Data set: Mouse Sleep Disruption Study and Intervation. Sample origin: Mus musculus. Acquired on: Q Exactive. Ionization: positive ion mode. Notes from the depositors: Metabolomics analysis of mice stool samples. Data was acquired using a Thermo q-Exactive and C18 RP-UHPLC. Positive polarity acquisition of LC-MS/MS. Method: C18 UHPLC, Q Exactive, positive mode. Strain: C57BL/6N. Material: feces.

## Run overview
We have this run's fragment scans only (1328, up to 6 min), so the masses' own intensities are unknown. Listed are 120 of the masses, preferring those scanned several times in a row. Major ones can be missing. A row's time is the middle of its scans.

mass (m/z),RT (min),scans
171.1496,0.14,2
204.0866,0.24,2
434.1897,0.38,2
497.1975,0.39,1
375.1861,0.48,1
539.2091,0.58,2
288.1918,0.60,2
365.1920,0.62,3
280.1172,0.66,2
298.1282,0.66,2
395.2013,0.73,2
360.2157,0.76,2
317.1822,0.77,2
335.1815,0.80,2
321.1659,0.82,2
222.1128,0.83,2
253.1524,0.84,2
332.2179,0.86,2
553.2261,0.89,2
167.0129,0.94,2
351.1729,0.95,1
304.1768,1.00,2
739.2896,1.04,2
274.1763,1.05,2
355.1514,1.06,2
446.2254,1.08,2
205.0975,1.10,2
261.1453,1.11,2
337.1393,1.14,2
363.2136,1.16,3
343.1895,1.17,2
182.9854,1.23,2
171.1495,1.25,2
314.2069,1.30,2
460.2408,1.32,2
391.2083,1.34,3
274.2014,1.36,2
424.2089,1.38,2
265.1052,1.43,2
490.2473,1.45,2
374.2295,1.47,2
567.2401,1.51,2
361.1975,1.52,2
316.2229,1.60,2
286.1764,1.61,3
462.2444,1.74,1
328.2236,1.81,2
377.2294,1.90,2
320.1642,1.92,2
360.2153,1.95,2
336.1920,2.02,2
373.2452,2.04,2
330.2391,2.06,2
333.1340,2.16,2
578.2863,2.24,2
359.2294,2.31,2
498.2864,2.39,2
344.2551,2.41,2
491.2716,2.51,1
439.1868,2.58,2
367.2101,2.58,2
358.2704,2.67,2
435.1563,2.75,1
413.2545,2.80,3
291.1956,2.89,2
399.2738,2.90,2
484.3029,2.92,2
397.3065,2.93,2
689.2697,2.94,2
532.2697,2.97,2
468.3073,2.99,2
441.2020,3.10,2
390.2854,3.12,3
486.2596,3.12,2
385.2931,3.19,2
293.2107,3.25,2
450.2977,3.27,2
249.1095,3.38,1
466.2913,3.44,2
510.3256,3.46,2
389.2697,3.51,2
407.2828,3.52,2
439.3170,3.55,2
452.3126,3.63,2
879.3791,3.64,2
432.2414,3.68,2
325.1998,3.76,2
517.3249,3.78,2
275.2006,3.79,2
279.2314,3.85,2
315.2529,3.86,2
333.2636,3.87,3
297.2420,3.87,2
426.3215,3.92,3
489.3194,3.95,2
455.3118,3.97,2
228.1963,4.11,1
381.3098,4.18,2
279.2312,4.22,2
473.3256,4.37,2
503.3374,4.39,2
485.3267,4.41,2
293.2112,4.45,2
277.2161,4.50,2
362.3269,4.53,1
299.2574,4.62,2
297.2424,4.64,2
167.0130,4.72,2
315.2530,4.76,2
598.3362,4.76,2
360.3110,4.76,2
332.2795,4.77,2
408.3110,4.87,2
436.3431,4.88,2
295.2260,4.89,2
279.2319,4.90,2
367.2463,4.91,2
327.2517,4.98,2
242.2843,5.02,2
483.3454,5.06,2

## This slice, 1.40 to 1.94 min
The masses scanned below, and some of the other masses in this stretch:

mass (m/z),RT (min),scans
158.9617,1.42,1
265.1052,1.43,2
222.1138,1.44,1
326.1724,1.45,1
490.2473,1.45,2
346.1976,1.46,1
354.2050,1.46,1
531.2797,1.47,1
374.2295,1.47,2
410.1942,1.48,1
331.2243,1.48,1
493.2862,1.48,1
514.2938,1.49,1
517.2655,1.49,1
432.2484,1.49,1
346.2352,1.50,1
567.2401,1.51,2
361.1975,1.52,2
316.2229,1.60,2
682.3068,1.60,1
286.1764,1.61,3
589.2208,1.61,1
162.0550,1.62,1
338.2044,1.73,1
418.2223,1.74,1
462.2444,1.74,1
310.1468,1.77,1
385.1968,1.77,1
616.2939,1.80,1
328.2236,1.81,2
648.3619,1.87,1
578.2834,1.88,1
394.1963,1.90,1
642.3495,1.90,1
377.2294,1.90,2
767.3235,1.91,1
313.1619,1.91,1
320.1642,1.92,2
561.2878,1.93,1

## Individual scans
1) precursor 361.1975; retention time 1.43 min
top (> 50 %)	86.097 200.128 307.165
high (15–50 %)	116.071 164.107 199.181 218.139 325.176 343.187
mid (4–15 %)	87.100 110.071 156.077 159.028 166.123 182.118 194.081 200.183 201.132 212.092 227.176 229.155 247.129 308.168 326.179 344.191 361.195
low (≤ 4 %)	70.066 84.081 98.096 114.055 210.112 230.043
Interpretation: Likely formula C16H28N2O7 ([M+H]+, ion C16H29N2O7+). Likely class: Carboxylic acids and derivatives.
Peak assignments: m/z 86.097 C5H12N+; m/z 116.071 C5H10NO2+; m/z 164.107 C10H14NO+ loss of C6H15NO6; m/z 166.123 C10H16NO+ loss of C6H13NO6; m/z 182.118 C10H16NO2+ loss of C6H13NO5; m/z 194.081 C10H12NO3+; m/z 199.181 C11H23N2O+ loss of C5H6O6; m/z 200.128 C10H18NO3+ loss of C6H11NO4; m/z 212.092 C10H14NO4+ loss of C6H15NO3; m/z 218.139 C10H20NO4+ loss of C6H9NO3; m/z 227.176 C12H23N2O2+ loss of C4H6O5; m/z 229.155 C11H21N2O3+ loss of C5H8O4; m/z 247.129 C10H19N2O5+ loss of C6H10O2; m/z 307.165 C16H23N2O4+ loss of 3 H2O; m/z 325.176 C16H25N2O5+ loss of 2 H2O; m/z 343.187 C16H27N2O6+ loss of H2O; m/z 361.195 precursor

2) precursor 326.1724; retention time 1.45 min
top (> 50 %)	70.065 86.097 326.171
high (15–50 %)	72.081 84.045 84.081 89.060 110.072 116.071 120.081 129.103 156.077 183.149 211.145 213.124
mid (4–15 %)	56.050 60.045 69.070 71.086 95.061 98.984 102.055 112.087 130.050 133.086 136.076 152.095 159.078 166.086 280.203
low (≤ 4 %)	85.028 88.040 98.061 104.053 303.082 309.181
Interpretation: Likely formula C15H23N3O5 ([M+H]+, ion C15H24N3O5+).
Peak assignments: m/z 56.050 C3H6N+; m/z 60.045 C2H6NO+; m/z 69.070 C5H9+; m/z 70.065 C4H8N+; m/z 71.086 C5H11+; m/z 72.081 C4H10N+; m/z 84.045 C4H6NO+; m/z 84.081 C5H10N+; m/z 85.028 C4H5O2+; m/z 86.097 C5H12N+; m/z 88.040 C3H6NO2+; m/z 89.060 C4H9O2+; m/z 95.061 C5H7N2+; m/z 98.061 C5H8NO+; m/z 102.055 C4H8NO2+; m/z 110.072 C5H8N3+; m/z 112.087 C5H10N3+; m/z 116.071 C5H10NO2+; m/z 120.081 C8H10N+; m/z 129.103 C6H13N2O+ loss of C9H11NO4; m/z 130.050 C5H8NO3+ loss of C10H16N2O2; m/z 133.086 C6H13O3+ loss of C9H11N3O2; m/z 136.076 C8H10NO+ loss of C7H14N2O4; m/z 156.077 C6H10N3O2+ loss of C9H14O3; m/z 166.086 C9H12NO2+ loss of C6H12N2O3; m/z 183.149 C10H19N2O+ loss of C5H5NO4; m/z 211.145 C11H19N2O2+ loss of C4H5NO3; m/z 213.124 C10H17N2O3+ loss of C5H7NO2; m/z 326.171 precursor

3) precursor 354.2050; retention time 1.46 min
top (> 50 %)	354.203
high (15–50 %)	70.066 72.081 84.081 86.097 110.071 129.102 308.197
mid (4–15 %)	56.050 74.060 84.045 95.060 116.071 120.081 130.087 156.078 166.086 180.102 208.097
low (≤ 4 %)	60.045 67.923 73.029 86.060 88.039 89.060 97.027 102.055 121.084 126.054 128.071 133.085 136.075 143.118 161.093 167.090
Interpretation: Likely formula C17H27N3O5 ([M+H]+, ion C17H28N3O5+).
Peak assignments: m/z 56.050 C3H6N+; m/z 60.045 C2H6NO+; m/z 70.066 C4H8N+; m/z 72.081 C4H10N+; m/z 73.029 C3H5O2+; m/z 74.060 C3H8NO+; m/z 84.045 C4H6NO+; m/z 84.081 C5H10N+; m/z 86.060 C4H8NO+; m/z 86.097 C5H12N+; m/z 95.060 C5H7N2+; m/z 102.055 C4H8NO2+; m/z 110.071 C5H8N3+; m/z 116.071 C5H10NO2+; m/z 120.081 C8H10N+; m/z 128.071 C6H10NO2+; m/z 129.102 C6H13N2O+; m/z 130.087 C6H12NO2+; m/z 136.075 C8H10NO+; m/z 143.118 C7H15N2O+; m/z 156.078 C6H10N3O2+ loss of C11H18O3; m/z 161.093 C6H13N2O3+ loss of C11H15NO2; m/z 166.086 C9H12NO2+ loss of C8H16N2O3; m/z 180.102 C10H14NO2+ loss of C7H14N2O3; m/z 208.097 C11H14NO3+ loss of C6H14N2O2; m/z 308.197 C16H26N3O3+ loss of CH2O2; m/z 354.203 precursor

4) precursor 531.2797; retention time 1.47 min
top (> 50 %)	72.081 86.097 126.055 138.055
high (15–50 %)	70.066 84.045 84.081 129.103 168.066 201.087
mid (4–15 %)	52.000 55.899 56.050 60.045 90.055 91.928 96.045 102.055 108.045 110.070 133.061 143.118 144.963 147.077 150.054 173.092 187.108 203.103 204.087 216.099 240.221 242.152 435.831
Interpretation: Likely formula C22H38N6O9 ([M+H]+, ion C22H39N6O9+). Likely class: Polypeptides. A better scan would help confirm this.
Peak assignments: m/z 56.050 C3H6N+; m/z 60.045 C2H6NO+; m/z 70.066 C4H8N+; m/z 72.081 C4H10N+; m/z 84.045 C4H6NO+; m/z 84.081 C5H10N+; m/z 86.097 C5H12N+; m/z 90.055 C3H8NO2+; m/z 96.045 C5H6NO+; m/z 102.055 C4H8NO2+; m/z 108.045 C6H6NO+; m/z 126.055 C6H8NO2+; m/z 129.103 C6H13N2O+; m/z 133.061 C4H9N2O3+; m/z 138.055 C7H8NO2+; m/z 143.118 C7H15N2O+; m/z 147.077 C5H11N2O3+; m/z 150.054 C8H8NO2+; m/z 168.066 C8H10NO3+; m/z 173.092 C7H13N2O3+; m/z 187.108 C8H15N2O3+; m/z 204.087 C8H14NO5+

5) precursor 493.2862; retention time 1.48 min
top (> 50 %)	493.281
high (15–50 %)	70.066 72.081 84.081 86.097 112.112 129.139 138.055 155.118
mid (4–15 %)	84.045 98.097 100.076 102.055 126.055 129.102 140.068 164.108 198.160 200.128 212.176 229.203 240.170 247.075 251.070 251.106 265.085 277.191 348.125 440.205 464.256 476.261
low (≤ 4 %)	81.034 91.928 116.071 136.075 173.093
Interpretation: Formula candidates: C21H41N4O9+, score 0.43; C25H41N4O4S+, score 0.09. Precursor loses NH3 to 476.261. Small ions: 164.108 C10H14NO+, 129.139 C7H17N2+, 116.071 C5H10NO2+, 112.112 C7H14N+, 102.055 C4H8NO2+, 98.097 C6H12N+, 86.097 C5H12N+, 84.081 C5H10N+, 84.045 C4H6NO+, 81.034 C5H5O+, 72.081 C4H10N+, 70.066 C4H8N+.

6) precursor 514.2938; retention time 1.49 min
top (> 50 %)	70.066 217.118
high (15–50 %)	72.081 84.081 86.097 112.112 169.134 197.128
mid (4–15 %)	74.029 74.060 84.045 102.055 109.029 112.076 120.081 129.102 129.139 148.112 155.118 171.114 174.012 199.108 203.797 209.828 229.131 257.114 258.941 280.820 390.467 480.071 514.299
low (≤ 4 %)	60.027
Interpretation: Small ions: 155.118 C8H15N2O+, 129.139 C7H17N2+, 120.081 C8H10N+, 112.112 C7H14N+, 112.076 C6H10NO+, 102.055 C4H8NO2+, 86.097 C5H12N+, 84.081 C5H10N+, 84.045 C4H6NO+, 74.060 C3H8NO+, 72.081 C4H10N+, 70.066 C4H8N+.

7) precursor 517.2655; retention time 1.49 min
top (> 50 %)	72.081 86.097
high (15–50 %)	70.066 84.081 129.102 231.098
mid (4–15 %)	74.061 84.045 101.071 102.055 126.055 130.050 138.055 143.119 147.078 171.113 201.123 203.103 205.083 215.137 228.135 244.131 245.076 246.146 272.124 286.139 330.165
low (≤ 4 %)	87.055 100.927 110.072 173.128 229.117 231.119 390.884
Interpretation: Small ions: 130.050 C5H8NO3+, 102.055 C4H8NO2+, 101.071 C4H9N2O+, 86.097 C5H12N+, 84.081 C5H10N+, 84.045 C4H6NO+, 72.081 C4H10N+, 70.066 C4H8N+.

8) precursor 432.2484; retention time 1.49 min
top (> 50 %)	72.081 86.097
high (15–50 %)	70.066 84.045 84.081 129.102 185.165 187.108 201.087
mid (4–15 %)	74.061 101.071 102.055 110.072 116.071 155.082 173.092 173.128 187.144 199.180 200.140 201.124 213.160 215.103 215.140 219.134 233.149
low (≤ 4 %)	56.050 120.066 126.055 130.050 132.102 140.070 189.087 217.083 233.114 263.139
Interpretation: Formula candidates: C23H34N3O5+, score 0.10. Small ions: 116.071 C5H10NO2+, 102.055 C4H8NO2+, 101.071 C4H9N2O+, 86.097 C5H12N+, 84.081 C5H10N+, 84.045 C4H6NO+, 74.061 C3H8NO+, 72.081 C4H10N+, 70.066 C4H8N+.

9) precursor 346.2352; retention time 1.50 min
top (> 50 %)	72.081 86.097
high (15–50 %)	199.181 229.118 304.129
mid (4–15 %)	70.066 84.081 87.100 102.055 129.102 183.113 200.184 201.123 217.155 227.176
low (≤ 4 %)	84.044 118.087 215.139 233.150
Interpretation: [M+H]+ of C16H31N3O5; a weak lead is Leu-Thr-Ile, CCC(C)C(NC(=O)C(NC(=O)C(N)CC(C)C)C(C)O)C(=O)O or something close to it. Likely class: Polypeptides.
Peak assignments: m/z 70.066 C4H8N+; m/z 72.081 C4H10N+; m/z 84.081 C5H10N+; m/z 86.097 C5H12N+; m/z 102.055 C4H8NO2+; m/z 129.102 C6H13N2O+; m/z 183.113 C9H15N2O2+ loss of C7H17NO3; m/z 199.181 C11H23N2O+ loss of C5H9NO4; m/z 201.123 C9H17N2O3+ loss of C7H15NO2; m/z 217.155 C10H21N2O3+ loss of C6H11NO2; m/z 227.176 C12H23N2O2+ loss of C4H9NO3; m/z 229.118 C10H17N2O4+ loss of C6H15NO

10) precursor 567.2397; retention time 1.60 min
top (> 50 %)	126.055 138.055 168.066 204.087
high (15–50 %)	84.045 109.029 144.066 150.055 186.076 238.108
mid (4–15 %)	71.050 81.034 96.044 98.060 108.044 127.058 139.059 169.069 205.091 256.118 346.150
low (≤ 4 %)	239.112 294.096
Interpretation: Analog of (NAG)(DAM)-None (CC(=O)NC1C(OC2C(COC(C)=O)OC(O)C(NC(C)=O)C2OC(C)C(=O)O)OC(CO)C(O)C1O); mass difference +28.0313, +C2H4. 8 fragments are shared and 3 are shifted. So [M+H]+ of C23H38N2O14. Treat the relationship as a lead only.
Peak assignments: m/z 126.055 C6H8NO2+; m/z 138.055 C7H8NO2+; m/z 144.066 C6H10NO3+; m/z 150.055 C8H8NO2+; m/z 168.066 C8H10NO3+; m/z 186.076 C8H12NO4+; m/z 204.087 C8H14NO5+; m/z 238.108 C12H16NO4+; m/z 256.118 C12H18NO5+; m/z 346.150 C15H24NO8+

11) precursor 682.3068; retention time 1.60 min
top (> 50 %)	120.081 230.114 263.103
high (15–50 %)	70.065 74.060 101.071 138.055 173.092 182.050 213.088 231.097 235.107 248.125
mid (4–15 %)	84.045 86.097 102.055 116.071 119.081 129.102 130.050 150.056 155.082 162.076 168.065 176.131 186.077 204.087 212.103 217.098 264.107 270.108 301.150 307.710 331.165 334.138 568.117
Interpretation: Small ions: 173.092 C7H13N2O3+, 130.050 C5H8NO3+, 120.081 C8H10N+, 119.081 C4H11N2O2+, 116.071 C5H10NO2+, 102.055 C4H8NO2+, 101.071 C4H9N2O+, 86.097 C5H12N+, 84.045 C4H6NO+, 74.060 C3H8NO+, 70.065 C4H8N+.

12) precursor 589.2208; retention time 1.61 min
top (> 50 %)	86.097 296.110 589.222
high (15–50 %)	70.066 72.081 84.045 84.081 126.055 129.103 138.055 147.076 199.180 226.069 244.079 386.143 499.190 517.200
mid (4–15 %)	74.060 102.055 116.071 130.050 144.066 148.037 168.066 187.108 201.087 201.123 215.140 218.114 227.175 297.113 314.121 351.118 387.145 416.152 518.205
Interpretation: Precursor loses C8H13NO5 to 386.143. Small ions: 147.076 C5H11N2O3+, 144.066 C6H10NO3+, 130.050 C5H8NO3+, 129.103 C6H13N2O+, 86.097 C5H12N+, 84.081 C5H10N+, 84.045 C4H6NO+, 72.081 C4H10N+, 70.066 C4H8N+.

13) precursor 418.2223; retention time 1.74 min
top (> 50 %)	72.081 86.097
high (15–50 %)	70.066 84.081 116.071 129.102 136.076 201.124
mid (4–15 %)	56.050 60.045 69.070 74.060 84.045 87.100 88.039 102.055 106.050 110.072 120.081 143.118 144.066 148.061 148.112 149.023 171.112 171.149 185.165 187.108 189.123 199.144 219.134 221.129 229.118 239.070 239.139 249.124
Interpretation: Small ions: 148.112 C10H14N+, 144.066 C6H10NO3+, 120.081 C8H10N+, 116.071 C5H10NO2+, 106.050 C3H8NO3+, 102.055 C4H8NO2+, 88.039 C3H6NO2+, 86.097 C5H12N+, 84.081 C5H10N+, 84.045 C4H6NO+, 74.060 C3H8NO+, 72.081 C4H10N+, 70.066 C4H8N+, 60.045 C2H6NO+.

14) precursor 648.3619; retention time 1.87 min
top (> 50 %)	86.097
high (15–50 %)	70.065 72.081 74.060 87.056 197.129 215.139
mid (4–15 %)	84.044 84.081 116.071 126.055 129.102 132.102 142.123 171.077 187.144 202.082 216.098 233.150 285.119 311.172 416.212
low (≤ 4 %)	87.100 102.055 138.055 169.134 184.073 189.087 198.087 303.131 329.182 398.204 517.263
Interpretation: Small ions: 171.077 C7H11N2O3+, 116.071 C5H10NO2+, 87.056 C3H7N2O+, 86.097 C5H12N+, 84.081 C5H10N+, 84.044 C4H6NO+, 74.060 C3H8NO+, 72.081 C4H10N+, 70.065 C4H8N+.

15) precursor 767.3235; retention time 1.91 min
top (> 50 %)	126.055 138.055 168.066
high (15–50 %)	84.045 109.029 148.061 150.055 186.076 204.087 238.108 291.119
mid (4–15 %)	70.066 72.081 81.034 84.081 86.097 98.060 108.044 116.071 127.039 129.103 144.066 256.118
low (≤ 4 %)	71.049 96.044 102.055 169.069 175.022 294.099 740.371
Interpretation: Best formula C31H50N4O18 as [M+H]+; not identified further.
Peak assignments: m/z 70.066 C4H8N+; m/z 72.081 C4H10N+; m/z 81.034 C5H5O+; m/z 84.045 C4H6NO+; m/z 84.081 C5H10N+; m/z 86.097 C5H12N+; m/z 98.060 C5H8NO+; m/z 108.044 C6H6NO+; m/z 109.029 C6H5O2+; m/z 116.071 C5H10NO2+; m/z 126.055 C6H8NO2+; m/z 127.039 C6H7O3+; m/z 129.103 C6H13N2O+; m/z 138.055 C7H8NO2+; m/z 144.066 C6H10NO3+; m/z 148.061 C5H10NO4+; m/z 150.055 C8H8NO2+; m/z 168.066 C8H10NO3+; m/z 186.076 C8H12NO4+; m/z 204.087 C8H14NO5+; m/z 238.108 C12H16NO4+; m/z 256.118 C12H18NO5+

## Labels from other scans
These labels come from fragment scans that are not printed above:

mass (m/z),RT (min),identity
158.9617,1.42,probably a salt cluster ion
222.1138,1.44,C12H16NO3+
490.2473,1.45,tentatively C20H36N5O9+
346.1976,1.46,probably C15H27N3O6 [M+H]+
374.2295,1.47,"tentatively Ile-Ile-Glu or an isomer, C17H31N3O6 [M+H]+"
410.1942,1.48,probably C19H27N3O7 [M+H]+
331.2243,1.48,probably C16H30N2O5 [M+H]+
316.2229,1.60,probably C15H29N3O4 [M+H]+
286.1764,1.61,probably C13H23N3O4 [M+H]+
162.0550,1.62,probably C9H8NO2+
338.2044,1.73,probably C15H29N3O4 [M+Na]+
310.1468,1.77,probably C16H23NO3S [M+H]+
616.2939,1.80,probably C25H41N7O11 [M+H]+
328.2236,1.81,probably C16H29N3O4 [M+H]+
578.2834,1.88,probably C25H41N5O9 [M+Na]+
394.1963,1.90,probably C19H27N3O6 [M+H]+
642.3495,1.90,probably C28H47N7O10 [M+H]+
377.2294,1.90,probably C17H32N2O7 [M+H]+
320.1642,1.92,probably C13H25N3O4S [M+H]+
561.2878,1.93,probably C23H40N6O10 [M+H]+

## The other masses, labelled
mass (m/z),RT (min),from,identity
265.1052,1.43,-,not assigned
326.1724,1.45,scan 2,probably C15H23N3O5 [M+H]+
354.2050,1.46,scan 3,probably C17H27N3O5 [M+H]+
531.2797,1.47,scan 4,probably C22H38N6O9 [M+H]+
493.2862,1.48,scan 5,not assigned
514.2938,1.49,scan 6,not assigned
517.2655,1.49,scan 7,not assigned
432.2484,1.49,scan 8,not assigned
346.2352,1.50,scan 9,"tentatively Leu-Thr-Ile or an isomer, C16H31N3O5 [M+H]+"
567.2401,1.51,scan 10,probably C23H38N2O14 [M+H]+
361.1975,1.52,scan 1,probably C16H28N2O7 [M+H]+
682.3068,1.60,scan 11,not assigned
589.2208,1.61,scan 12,not assigned
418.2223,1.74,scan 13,not assigned
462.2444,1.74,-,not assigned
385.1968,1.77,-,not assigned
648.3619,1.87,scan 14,not assigned
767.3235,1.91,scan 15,probably C31H50N4O18 [M+H]+
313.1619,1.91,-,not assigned